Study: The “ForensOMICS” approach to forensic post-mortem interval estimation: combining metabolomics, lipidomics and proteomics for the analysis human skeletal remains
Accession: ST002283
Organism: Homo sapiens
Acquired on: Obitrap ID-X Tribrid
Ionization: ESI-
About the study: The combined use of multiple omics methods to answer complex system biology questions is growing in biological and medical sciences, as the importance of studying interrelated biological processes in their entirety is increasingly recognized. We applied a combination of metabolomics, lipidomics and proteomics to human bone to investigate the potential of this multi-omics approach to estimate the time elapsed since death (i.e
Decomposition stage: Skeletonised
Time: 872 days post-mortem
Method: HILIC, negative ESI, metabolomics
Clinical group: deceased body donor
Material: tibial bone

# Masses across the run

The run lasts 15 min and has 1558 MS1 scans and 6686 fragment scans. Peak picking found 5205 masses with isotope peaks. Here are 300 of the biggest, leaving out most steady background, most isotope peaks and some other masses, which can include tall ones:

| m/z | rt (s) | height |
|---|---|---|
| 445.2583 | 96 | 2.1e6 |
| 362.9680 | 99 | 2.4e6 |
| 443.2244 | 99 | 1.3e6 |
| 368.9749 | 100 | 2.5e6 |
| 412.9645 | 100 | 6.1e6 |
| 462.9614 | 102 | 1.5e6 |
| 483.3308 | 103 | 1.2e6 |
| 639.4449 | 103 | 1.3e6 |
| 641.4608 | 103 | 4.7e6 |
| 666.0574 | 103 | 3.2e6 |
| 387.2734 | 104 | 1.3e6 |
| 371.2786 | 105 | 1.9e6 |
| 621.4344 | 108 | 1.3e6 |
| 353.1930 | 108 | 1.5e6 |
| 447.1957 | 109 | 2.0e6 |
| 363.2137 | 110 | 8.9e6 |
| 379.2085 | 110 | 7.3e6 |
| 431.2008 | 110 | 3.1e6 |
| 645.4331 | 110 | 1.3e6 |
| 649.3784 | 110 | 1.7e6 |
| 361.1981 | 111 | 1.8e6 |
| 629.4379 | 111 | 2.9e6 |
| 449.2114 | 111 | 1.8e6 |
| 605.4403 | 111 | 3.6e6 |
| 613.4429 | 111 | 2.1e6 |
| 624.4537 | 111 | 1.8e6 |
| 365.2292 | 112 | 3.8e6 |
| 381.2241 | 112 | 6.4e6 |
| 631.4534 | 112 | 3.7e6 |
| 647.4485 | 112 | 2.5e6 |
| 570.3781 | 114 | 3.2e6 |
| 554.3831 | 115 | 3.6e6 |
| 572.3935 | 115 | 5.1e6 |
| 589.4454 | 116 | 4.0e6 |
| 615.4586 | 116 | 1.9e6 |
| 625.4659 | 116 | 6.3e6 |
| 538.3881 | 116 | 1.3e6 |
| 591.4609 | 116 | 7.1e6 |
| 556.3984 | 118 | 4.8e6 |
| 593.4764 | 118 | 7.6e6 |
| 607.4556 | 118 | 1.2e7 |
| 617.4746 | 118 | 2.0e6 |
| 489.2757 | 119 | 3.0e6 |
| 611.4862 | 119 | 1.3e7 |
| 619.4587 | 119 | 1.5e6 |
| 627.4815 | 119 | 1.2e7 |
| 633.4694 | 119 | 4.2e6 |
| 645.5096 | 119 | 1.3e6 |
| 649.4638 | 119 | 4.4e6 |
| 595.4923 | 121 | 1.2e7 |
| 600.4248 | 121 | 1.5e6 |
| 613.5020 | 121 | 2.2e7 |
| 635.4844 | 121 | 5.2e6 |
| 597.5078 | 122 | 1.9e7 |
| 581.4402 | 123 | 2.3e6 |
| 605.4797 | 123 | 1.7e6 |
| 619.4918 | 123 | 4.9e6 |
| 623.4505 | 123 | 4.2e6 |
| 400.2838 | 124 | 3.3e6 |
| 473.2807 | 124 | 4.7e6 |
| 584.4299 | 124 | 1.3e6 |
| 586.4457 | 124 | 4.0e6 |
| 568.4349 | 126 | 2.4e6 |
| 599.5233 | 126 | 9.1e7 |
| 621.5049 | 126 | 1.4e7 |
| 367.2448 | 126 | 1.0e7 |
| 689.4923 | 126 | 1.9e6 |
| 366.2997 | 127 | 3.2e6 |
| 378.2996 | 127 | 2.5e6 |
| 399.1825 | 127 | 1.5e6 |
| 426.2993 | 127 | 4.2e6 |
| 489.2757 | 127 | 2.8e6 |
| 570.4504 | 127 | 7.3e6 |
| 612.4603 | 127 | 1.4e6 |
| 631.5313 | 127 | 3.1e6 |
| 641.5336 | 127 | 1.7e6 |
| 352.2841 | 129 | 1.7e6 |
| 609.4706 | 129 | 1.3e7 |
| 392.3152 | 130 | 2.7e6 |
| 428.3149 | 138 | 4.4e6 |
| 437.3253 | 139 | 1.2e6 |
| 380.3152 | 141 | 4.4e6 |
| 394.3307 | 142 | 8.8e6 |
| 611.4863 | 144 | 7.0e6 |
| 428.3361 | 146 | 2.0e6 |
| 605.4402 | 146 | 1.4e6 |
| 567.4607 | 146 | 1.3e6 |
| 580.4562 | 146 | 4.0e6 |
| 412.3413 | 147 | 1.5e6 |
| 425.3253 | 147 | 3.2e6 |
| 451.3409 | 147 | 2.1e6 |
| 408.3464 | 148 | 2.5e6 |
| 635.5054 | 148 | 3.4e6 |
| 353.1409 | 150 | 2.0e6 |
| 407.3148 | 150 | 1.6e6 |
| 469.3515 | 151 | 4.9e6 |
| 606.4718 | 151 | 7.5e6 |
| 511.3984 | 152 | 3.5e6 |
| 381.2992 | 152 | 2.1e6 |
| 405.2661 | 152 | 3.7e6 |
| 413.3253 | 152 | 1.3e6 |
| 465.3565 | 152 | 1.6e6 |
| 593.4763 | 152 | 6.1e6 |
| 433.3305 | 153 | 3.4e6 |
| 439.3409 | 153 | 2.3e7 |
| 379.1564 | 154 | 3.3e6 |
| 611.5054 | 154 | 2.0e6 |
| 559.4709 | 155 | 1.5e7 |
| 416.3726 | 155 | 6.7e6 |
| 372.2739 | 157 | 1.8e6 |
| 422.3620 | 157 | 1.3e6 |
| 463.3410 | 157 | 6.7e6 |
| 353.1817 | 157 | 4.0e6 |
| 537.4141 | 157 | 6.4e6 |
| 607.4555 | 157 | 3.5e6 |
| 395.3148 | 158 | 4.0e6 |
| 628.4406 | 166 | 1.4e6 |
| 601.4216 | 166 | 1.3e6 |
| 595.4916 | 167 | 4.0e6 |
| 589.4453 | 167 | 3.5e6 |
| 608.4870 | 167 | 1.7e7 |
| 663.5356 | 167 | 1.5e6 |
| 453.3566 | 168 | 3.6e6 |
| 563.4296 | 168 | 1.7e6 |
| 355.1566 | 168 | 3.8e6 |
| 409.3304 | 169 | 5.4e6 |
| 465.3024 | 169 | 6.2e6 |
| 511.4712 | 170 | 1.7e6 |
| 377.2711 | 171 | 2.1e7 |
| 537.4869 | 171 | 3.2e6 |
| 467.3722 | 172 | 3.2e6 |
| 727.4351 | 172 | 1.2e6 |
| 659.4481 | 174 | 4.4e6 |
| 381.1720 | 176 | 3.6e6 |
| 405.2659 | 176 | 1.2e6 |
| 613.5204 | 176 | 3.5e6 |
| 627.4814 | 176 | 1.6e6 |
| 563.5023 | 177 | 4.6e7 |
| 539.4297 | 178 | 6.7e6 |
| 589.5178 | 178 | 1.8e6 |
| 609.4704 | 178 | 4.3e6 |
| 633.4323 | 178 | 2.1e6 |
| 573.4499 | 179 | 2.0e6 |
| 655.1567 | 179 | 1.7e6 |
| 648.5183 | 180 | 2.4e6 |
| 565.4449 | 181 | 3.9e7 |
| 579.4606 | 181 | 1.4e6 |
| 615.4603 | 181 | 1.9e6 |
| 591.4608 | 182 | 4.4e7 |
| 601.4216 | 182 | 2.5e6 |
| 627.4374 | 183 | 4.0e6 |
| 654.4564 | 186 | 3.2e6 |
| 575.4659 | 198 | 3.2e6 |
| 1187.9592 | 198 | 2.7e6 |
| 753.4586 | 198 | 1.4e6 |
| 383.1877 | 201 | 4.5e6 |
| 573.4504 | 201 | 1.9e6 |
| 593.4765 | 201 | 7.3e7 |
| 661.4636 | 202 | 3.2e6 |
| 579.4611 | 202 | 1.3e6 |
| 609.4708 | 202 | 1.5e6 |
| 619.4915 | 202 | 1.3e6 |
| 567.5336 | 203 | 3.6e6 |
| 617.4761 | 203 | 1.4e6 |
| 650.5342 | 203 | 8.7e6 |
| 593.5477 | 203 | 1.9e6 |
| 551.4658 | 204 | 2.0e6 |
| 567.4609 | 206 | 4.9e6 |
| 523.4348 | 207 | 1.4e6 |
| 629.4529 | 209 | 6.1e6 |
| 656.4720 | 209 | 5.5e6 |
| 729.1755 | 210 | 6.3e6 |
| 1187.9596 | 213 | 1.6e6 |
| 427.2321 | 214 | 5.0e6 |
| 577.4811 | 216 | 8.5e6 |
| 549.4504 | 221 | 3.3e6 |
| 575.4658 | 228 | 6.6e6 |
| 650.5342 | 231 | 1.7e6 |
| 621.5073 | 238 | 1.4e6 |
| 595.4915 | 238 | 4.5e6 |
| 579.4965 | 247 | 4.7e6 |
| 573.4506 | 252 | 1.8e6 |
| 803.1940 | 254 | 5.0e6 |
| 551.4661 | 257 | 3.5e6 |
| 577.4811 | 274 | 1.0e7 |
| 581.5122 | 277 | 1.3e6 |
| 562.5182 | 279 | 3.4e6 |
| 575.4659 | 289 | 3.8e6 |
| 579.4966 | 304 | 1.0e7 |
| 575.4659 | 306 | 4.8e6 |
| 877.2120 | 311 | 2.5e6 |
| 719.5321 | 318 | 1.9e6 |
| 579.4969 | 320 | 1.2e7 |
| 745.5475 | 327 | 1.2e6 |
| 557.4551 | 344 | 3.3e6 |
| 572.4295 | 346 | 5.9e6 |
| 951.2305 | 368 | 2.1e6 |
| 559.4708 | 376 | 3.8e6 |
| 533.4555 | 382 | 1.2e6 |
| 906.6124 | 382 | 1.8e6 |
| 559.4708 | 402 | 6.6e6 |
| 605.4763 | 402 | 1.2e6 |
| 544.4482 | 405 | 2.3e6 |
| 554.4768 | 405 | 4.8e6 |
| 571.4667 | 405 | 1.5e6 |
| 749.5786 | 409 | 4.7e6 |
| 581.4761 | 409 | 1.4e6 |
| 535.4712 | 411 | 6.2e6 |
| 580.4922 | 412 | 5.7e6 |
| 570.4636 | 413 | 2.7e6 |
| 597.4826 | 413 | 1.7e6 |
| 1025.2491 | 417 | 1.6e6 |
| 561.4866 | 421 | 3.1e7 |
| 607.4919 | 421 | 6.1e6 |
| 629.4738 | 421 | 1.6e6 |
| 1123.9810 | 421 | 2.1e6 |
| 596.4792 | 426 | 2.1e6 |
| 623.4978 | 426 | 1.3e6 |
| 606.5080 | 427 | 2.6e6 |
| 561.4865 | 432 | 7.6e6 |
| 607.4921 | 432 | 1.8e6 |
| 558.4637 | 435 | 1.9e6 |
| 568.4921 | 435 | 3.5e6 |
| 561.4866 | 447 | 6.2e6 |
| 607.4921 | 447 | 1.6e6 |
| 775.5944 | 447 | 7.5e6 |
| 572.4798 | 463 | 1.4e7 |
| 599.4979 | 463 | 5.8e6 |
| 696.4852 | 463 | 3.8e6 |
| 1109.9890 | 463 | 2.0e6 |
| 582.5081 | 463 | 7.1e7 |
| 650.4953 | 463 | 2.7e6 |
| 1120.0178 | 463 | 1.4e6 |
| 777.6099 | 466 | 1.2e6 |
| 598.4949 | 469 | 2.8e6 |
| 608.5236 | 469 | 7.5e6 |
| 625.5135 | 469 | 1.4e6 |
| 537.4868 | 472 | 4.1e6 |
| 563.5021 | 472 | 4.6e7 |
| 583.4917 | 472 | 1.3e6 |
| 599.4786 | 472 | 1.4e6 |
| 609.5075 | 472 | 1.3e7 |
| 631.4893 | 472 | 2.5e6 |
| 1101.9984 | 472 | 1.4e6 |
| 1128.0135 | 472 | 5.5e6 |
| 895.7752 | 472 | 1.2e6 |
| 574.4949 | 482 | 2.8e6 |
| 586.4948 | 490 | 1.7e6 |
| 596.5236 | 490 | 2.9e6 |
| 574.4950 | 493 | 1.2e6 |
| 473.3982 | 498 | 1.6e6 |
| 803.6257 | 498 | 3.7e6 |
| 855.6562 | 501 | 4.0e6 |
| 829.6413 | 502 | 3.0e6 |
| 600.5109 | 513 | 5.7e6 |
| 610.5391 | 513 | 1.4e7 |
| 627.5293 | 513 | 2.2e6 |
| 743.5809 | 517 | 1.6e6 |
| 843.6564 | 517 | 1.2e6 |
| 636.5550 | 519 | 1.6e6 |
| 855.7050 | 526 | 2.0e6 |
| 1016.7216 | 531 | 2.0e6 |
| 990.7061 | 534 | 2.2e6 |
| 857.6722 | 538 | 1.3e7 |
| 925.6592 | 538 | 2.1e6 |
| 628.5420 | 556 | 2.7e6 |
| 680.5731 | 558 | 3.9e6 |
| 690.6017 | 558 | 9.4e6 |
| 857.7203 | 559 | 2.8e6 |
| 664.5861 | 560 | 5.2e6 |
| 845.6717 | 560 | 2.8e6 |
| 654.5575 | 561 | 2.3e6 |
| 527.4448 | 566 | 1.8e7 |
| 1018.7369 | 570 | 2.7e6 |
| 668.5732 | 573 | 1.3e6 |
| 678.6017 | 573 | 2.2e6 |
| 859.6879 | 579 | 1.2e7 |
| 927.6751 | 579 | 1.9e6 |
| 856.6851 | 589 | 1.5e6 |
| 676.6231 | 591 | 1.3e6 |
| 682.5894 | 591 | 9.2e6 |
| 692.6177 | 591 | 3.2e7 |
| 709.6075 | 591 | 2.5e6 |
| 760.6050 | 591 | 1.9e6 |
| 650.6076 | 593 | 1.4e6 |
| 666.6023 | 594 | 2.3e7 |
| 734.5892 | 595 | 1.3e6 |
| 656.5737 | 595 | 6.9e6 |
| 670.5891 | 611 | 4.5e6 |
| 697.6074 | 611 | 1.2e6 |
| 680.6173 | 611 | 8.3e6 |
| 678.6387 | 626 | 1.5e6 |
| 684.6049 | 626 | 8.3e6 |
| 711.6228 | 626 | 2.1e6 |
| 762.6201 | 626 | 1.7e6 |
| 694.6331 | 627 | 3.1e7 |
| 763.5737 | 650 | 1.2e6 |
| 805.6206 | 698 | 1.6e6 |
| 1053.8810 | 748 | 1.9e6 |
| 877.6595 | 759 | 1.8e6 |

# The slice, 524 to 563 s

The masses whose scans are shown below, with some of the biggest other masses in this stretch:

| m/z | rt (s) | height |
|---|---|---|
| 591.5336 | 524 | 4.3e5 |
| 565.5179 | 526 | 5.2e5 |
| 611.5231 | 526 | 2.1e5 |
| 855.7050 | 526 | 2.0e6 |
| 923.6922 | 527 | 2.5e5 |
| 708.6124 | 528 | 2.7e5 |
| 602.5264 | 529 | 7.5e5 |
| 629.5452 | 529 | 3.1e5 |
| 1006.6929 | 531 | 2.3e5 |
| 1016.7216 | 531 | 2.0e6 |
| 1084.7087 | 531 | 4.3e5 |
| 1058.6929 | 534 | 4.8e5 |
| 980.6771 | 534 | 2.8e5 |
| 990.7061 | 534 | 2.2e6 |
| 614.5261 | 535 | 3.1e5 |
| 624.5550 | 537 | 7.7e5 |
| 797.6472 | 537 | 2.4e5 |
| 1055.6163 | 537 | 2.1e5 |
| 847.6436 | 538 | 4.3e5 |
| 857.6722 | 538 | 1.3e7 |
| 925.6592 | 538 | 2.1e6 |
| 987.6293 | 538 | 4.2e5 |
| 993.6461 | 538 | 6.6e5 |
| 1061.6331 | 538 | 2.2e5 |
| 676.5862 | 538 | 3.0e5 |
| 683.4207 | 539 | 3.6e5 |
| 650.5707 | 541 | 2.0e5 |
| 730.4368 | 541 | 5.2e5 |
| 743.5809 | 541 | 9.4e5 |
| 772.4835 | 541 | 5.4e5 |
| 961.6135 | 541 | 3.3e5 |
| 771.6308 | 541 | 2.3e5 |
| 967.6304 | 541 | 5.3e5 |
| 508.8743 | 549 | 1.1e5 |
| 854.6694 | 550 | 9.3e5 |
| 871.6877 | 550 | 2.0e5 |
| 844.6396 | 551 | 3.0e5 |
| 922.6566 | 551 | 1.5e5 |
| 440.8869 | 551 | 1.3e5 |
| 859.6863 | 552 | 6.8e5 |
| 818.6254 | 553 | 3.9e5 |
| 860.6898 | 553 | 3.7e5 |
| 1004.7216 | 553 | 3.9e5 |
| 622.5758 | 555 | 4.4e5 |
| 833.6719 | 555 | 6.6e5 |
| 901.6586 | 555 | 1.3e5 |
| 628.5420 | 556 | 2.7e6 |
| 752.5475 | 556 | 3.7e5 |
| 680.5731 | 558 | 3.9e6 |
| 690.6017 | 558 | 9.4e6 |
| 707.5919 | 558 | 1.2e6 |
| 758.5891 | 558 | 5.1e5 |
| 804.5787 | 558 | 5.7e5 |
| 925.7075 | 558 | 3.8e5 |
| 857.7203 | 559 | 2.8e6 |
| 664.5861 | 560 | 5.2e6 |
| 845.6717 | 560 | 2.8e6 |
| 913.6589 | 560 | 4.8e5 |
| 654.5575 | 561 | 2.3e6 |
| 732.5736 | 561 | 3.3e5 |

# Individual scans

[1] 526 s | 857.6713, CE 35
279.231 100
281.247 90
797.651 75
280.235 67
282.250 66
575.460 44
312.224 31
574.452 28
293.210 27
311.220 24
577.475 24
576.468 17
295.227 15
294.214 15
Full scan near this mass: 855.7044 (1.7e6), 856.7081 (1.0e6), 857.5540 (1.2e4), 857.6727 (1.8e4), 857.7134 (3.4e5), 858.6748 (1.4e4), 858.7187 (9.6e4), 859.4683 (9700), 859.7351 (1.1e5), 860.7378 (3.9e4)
Probably SM 42:2;O2, C47H93N2O6P, as [M+HCOO]-. Estimated probability 0.85. The spectrum may be mixed.
Peaks: 797.651 C46H90N2O6P- loss of C2H4O2; 295.227 C18H31O3-; 293.210 C18H29O3-; 281.247 C18H33O2-; 279.231 C18H31O2-

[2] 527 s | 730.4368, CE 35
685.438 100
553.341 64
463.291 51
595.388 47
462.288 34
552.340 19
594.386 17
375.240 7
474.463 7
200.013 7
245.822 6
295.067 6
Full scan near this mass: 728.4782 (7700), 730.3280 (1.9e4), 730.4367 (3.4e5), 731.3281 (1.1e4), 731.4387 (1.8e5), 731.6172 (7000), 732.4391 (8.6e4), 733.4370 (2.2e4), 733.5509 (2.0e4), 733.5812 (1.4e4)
Ranked ion formulas (unconfirmed): C37H64NO13- 0.23.

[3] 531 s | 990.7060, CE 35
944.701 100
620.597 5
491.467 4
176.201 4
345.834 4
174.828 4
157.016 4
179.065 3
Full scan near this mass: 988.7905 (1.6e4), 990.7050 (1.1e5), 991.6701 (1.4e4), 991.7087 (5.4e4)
Ion formula probably C53H100NO15-. A better scan would help confirm this. Estimated probability 0.77.
Peaks: 944.701 C52H98NO13- loss of CH2O2; 620.597 C40H78NO3-

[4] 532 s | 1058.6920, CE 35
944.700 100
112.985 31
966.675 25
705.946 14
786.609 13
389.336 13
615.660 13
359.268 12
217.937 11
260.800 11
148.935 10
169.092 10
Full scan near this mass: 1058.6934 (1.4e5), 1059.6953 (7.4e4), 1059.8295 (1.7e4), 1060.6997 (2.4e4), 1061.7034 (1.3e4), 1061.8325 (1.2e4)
Comes out with scan 3, and the two masses fit one molecule, C52H99NO13, as [M+HCOO]- there and [M+HCOO+HCOONa]- here. So this ion is probably C54H101NNaO17-.
Peaks: 389.336 C24H46NaO2-; 112.985 C2H2NaO4-

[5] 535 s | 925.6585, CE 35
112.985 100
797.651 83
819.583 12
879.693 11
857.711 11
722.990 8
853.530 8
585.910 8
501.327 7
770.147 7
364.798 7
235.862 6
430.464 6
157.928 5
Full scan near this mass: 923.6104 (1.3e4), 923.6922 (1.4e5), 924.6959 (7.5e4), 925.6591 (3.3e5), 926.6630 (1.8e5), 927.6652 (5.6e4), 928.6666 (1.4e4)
Comes out with scan 1, and together they fit one molecule, C47H93N2O6P, as [M+HCOO]- there and [M+HCOO+HCOONa]- here. The ion is then C49H95N2NaO10P-.
Peaks: 112.985 C2H2NaO4-

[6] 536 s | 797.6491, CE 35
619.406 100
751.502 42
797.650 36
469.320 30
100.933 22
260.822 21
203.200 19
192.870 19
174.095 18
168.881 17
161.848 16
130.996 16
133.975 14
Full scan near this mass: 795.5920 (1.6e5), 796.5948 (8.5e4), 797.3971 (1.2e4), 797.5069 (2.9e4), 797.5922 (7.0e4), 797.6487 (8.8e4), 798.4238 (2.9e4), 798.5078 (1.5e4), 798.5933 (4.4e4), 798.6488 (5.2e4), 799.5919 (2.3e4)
Ion formula probably C46H90N2O6P-. This ion alone may not settle the call. Some main peaks are unassigned, so the spectrum may be mixed. The spectrum may be mixed.

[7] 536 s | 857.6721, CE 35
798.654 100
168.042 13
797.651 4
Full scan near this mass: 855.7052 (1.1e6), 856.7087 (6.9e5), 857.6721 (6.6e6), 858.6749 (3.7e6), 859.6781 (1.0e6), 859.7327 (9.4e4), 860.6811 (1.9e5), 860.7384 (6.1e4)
Probably SM 41:2;O2, C46H91N2O6P, as [M+CH3COO]-. Estimated probability 0.72.
Peaks: 797.651 C46H90N2O6P- loss of C2H4O2; 168.042 C4H11NO4P-

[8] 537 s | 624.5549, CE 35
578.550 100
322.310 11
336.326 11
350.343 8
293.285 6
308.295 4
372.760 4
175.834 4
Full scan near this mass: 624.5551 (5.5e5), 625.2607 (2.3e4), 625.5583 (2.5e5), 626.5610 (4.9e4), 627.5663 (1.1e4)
Ion formula C38H74NO5-; adduct and structure open. Estimated probability 1.00. Class: Sphingolipids.
Peaks: 578.550 C37H72NO3- loss of CH2O2; 350.343 C23H44NO-; 336.326 C22H42NO-; 322.310 C21H40NO-; 308.295 C20H38NO-; 293.285 C20H37O-

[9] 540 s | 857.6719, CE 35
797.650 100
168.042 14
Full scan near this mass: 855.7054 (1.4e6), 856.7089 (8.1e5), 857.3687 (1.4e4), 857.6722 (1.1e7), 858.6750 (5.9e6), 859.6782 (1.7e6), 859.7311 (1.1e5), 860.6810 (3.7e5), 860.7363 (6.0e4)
Lipid SM 42:2;O2 (C47H93N2O6P, [M+HCOO]-); chains and positions are not fixed. Estimated probability 1.00.
Peaks: 797.650 C46H90N2O6P- loss of C2H4O2; 168.042 C4H11NO4P-

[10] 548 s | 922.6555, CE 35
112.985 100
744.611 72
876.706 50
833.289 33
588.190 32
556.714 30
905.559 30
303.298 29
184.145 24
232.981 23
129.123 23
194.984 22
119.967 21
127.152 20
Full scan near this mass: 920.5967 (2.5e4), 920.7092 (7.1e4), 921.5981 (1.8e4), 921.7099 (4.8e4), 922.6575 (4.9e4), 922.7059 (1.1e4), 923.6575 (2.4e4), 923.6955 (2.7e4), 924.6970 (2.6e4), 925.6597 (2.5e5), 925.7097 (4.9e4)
Ion formula probably C52H93NO10P-. A better scan would help confirm this. Some main peaks are unassigned, so the spectrum may be mixed.

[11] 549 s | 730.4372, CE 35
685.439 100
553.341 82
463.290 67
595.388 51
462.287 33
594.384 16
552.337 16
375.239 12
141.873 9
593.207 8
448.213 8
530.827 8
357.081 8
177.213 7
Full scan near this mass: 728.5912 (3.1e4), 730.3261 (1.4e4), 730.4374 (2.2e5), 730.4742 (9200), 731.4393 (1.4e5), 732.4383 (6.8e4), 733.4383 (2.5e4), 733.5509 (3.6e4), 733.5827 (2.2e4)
Ranked ion formulas (unconfirmed): C37H64NO13- 0.19.

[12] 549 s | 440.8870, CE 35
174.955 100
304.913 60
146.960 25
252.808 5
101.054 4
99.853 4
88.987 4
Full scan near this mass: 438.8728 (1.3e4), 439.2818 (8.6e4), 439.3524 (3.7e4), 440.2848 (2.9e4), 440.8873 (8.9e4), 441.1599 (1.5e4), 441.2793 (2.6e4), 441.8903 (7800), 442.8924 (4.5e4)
Likely inorganic or metal-containing ion. A better scan would help confirm this. Estimated probability 0.78.

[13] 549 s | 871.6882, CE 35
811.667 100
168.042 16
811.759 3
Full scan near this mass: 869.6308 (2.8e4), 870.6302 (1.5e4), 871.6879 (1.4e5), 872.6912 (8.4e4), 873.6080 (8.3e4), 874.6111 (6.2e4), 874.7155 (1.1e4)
SM 43:2;O2, C48H95N2O6P, [M+HCOO]-; sphingomyelin by its class-specific fragments.
Peaks: 811.667 C47H92N2O6P- loss of C2H4O2; 168.042 C4H11NO4P-

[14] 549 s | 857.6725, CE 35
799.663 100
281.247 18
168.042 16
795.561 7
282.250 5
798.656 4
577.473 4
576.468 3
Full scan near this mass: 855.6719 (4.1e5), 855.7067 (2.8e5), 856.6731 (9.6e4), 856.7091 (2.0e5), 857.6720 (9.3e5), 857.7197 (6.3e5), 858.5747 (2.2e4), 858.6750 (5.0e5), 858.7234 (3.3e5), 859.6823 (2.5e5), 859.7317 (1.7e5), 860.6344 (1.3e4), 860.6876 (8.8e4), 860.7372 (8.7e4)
Probably SM 41:2;O2, C46H91N2O6P, as [M+CH3COO]-. Estimated probability 0.77.
Peaks: 281.247 C18H33O2-; 168.042 C4H11NO4P-

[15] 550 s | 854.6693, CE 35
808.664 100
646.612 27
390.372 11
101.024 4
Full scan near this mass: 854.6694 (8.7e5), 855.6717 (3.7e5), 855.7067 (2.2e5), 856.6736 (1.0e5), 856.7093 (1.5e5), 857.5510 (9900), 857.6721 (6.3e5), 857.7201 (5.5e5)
Ion formula C49H92NO10-; adduct and structure open. Estimated probability 1.00.
Peaks: 808.664 C48H90NO8- loss of CH2O2; 646.612 C42H80NO3-; 390.372 C26H48NO-

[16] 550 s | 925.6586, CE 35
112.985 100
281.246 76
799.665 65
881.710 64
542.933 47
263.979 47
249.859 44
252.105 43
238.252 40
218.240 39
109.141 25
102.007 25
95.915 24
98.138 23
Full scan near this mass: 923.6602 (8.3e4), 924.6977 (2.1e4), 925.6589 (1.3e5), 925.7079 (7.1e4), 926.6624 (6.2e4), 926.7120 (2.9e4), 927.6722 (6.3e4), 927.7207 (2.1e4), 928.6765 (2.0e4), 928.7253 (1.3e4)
This mass peaks at the same time as that of scan 1, and the two masses fit one molecule, C47H93N2O6P, as [M+HCOO]- there and [M+HCOO+HCOONa]- here. So this ion is probably C49H95N2NaO10P-.

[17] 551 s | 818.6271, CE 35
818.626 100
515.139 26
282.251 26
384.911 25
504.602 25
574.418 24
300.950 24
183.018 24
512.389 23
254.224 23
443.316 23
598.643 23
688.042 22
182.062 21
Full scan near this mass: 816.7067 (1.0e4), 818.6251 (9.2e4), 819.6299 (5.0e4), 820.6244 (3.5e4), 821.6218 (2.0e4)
Ion formula C45H89NO9P-; adduct and structure open. A better scan would help confirm this.

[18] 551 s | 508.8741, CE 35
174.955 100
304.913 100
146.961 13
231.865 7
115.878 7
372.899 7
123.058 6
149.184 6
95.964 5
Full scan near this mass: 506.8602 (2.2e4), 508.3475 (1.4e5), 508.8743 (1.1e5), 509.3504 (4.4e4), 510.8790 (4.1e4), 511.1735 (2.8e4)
Likely inorganic or metal-containing ion. Estimated probability 0.80. The spectrum may be mixed.

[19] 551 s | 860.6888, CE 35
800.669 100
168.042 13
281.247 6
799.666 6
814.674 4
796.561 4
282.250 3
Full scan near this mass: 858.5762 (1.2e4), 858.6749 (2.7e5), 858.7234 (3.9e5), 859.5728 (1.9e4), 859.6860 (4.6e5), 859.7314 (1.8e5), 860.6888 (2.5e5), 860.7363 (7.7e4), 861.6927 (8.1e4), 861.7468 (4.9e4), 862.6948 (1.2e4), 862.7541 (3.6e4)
Tentatively the lipid SM 42:1;O2 (C47H95N2O6P, [M+HCOO]-). What was isolated is the M+1 isotope of that ion. Estimated probability 0.69.

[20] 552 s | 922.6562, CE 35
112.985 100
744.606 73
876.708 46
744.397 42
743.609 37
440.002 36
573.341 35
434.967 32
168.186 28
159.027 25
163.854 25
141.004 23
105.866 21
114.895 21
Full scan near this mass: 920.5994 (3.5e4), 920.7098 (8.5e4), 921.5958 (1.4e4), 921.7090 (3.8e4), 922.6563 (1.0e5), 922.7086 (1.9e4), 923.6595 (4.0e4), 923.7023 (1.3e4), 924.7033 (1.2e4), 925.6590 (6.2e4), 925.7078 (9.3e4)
Elutes with scan 15, and the two masses fit one molecule, C48H91NO8, as [M+HCOO]- there and [M+HCOO+HCOONa]- here. Going by this scan only: Ion formula probably C52H93NO10P-. A better scan would help confirm this. Some main peaks are unassigned, so the spectrum may be mixed.

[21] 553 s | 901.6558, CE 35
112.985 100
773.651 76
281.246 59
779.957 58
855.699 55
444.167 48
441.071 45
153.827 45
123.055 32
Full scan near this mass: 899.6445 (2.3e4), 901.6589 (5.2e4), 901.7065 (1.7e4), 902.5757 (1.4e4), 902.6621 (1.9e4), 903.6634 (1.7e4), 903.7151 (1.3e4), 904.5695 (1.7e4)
Ion formula probably C47H95N2NaO10P-. This ion alone may not settle the call. Estimated probability 0.64.
Peaks: 112.985 C2H2NaO4-

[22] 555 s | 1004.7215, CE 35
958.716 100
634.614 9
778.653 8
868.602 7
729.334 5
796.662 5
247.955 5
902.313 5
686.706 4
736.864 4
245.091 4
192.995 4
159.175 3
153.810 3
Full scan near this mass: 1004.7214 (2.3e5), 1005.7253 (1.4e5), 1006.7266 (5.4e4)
Ion formula probably C54H102NO15-. Estimated probability 0.75. Class: Sphingolipids.
Peaks: 958.716 C53H100NO13- loss of CH2O2; 868.602 C44H86NO15- loss of C10H16; 796.662 C47H90NO8-; 778.653 C47H88NO7-; 634.614 C41H80NO3-

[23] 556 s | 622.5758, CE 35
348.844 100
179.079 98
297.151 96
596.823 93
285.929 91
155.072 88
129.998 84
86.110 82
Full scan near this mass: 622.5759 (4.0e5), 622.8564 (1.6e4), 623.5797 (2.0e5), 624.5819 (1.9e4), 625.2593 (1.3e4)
Ion formula probably C39H76NO4-. A better scan would help confirm this. Some main peaks are unassigned, so the spectrum may be mixed.

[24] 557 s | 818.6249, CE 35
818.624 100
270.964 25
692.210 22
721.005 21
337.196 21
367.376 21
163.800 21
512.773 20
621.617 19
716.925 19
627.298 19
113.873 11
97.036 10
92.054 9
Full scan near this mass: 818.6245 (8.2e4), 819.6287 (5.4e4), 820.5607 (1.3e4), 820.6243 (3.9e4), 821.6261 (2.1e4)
Ion formula C45H89NO9P-; adduct and structure open. A better scan would help confirm this.

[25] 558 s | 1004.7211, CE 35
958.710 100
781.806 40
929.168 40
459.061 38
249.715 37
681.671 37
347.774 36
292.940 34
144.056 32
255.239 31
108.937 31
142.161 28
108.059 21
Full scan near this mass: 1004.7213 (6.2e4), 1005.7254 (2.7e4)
Ion formula C54H102NO15-; adduct and structure open. A better scan would help confirm this. Some main peaks are unassigned, so the spectrum may be mixed.

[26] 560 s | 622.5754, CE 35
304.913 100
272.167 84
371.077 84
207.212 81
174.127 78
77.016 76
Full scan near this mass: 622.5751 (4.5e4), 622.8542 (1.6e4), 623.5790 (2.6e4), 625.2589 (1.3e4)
Ion formula probably C39H76NO4-. A better scan would help confirm this. Some main peaks are unassigned, so the spectrum may be mixed.

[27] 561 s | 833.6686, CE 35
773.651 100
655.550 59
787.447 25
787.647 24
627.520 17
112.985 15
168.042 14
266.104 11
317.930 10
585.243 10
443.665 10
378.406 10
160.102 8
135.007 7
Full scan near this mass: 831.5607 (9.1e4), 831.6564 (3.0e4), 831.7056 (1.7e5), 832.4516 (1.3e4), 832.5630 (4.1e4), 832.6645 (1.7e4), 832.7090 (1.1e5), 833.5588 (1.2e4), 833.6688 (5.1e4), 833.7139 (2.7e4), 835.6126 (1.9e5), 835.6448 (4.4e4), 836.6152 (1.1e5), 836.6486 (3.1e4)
Probably SM 40:0;O2, C45H93N2O6P, as [M+HCOO]-. Estimated probability 0.90.
Peaks: 773.651 C44H90N2O6P- loss of C2H4O2; 378.406 C26H52N-; 266.104 C13H16NO5-; 168.042 C4H11NO4P-

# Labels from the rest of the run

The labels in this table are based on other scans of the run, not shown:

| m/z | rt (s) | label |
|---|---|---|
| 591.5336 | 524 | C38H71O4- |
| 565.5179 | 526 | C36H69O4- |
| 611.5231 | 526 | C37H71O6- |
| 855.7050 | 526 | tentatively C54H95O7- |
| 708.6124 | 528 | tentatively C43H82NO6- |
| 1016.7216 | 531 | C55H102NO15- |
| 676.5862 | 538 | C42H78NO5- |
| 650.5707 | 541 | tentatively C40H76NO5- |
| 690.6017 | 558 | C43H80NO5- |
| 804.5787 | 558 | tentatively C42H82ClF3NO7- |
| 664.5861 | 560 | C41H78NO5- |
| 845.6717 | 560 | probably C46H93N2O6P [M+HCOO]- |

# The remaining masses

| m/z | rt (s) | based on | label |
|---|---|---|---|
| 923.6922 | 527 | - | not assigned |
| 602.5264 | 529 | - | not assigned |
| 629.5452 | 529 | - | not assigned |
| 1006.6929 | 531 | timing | probably [M+Cl]- of the molecule that gives 1016.7216 (C54H101NO13) |
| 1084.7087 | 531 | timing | probably [M+HCOO+HCOONa]- of the molecule that gives 1016.7216 (C54H101NO13) |
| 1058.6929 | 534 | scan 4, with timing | probably [M+HCOO+HCOONa]- of the molecule that gives 990.7061 (tentatively C52H99NO13) |
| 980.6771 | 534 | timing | probably [M+Cl]- of the molecule that gives 990.7061 (tentatively C52H99NO13) |
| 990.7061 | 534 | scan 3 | tentatively C53H100NO15-, which with 980.6771 and 1058.6929 fits [M+HCOO]- of C52H99NO13 |
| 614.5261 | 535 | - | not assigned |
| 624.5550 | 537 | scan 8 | C38H74NO5- |
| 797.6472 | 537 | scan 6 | tentatively C46H90N2O6P- (the spectrum may be mixed) |
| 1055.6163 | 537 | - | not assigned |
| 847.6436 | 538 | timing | probably [M+Cl]- of the molecule that gives 857.6722 (likely SM 42:2;O2) |
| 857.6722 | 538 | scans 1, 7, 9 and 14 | likely SM 42:2;O2, C47H93N2O6P [M+HCOO]- (the spectrum may be mixed) |
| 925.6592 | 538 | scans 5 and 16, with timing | probably [M+HCOO+HCOONa]- of the molecule that gives 857.6722 (likely SM 42:2;O2) |
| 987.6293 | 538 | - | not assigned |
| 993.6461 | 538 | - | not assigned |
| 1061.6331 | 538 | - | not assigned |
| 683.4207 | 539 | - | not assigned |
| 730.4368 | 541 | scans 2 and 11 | not assigned |
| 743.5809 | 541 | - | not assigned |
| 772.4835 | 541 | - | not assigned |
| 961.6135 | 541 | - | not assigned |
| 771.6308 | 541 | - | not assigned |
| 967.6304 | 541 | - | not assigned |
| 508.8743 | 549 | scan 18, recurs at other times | probably an inorganic or metal-containing ion (perhaps background, or a peak's tail) |
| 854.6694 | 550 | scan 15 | C49H92NO10-, which with 844.6396 fits [M+HCOO]- of C48H91NO8 |
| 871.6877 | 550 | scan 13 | SM 43:2;O2, C48H95N2O6P [M+HCOO]- |
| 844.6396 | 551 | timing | probably [M+Cl]- of the molecule that gives 854.6694 (C48H91NO8) |
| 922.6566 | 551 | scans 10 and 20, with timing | tentatively C52H93NO10P- (the spectrum may be mixed), though it may just be [M+HCOO+HCOONa]- of the molecule that gives 854.6694 (C48H91NO8) |
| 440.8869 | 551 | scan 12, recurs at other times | probably an inorganic or metal-containing ion (perhaps background, or a peak's tail) |
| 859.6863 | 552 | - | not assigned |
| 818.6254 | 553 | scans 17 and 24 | probably C45H89NO9P- |
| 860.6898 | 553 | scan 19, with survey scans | probably an isotope peak of 859.6863 |
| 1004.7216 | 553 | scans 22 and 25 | tentatively C54H102NO15- |
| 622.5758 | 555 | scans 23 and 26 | tentatively C39H76NO4- (the spectrum may be mixed) |
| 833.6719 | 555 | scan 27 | likely SM 40:0;O2, C45H93N2O6P [M+HCOO]- |
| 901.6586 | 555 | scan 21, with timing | probably [M+HCOO+HCOONa]- of the molecule that gives 833.6719 (likely SM 40:0;O2) |
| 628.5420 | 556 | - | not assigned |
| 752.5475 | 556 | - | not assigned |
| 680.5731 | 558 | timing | probably [M+Cl]- of the molecule that gives 690.6017 (C42H79NO3) |
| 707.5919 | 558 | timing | probably [M+NO3]- of the molecule that gives 690.6017 (C42H79NO3) |
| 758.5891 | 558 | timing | probably [M+HCOO+HCOONa]- of the molecule that gives 690.6017 (C42H79NO3) |
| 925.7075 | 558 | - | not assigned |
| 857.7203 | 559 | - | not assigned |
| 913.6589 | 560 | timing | probably [M+HCOO+HCOONa]- of the molecule that gives 845.6717 (C46H93N2O6P) |
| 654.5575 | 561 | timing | probably [M+Cl]- of the molecule that gives 664.5861 (C40H77NO3) |
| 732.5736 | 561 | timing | probably [M+HCOO+HCOONa]- of the molecule that gives 664.5861 (C40H77NO3) |

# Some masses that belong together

- At 531 s, 3 masses probably come from one molecule, C54H101NO13: 1016.7216 [M+HCOO]-, 1006.6929 [M+Cl]- and 1084.7087 [M+HCOO+HCOONa]-.
- At 534 s, 3 masses probably come from one molecule, C52H99NO13: 990.7061 [M+HCOO]-, 980.6771 [M+Cl]- and 1058.6929 [M+HCOO+HCOONa]-.
- At 538 s, 3 masses probably come from one molecule, likely SM 42:2;O2 (C47H93N2O6P): 857.6722 [M+HCOO]-, 847.6436 [M+Cl]- and 925.6592 [M+HCOO+HCOONa]-.
- At 550 s, 2 masses probably come from one molecule, C48H91NO8: 854.6694 [M+HCOO]- and 844.6396 [M+Cl]-.
- At 555 s, 2 masses probably come from one molecule, likely SM 40:0;O2 (C45H93N2O6P): 833.6719 [M+HCOO]- and 901.6586 [M+HCOO+HCOONa]-.
- At 558 s, 4 masses probably come from one molecule, C42H79NO3: 690.6017 [M+HCOO]-, 680.5731 [M+Cl]-, 707.5919 [M+NO3]- and 758.5891 [M+HCOO+HCOONa]-.
- At 560 s, 2 masses probably come from one molecule, C46H93N2O6P: 845.6717 [M+HCOO]- and 913.6589 [M+HCOO+HCOONa]-.
- At 560 s, 3 masses probably come from one molecule, C40H77NO3: 664.5861 [M+HCOO]-, 654.5575 [M+Cl]- and 732.5736 [M+HCOO+HCOONa]-.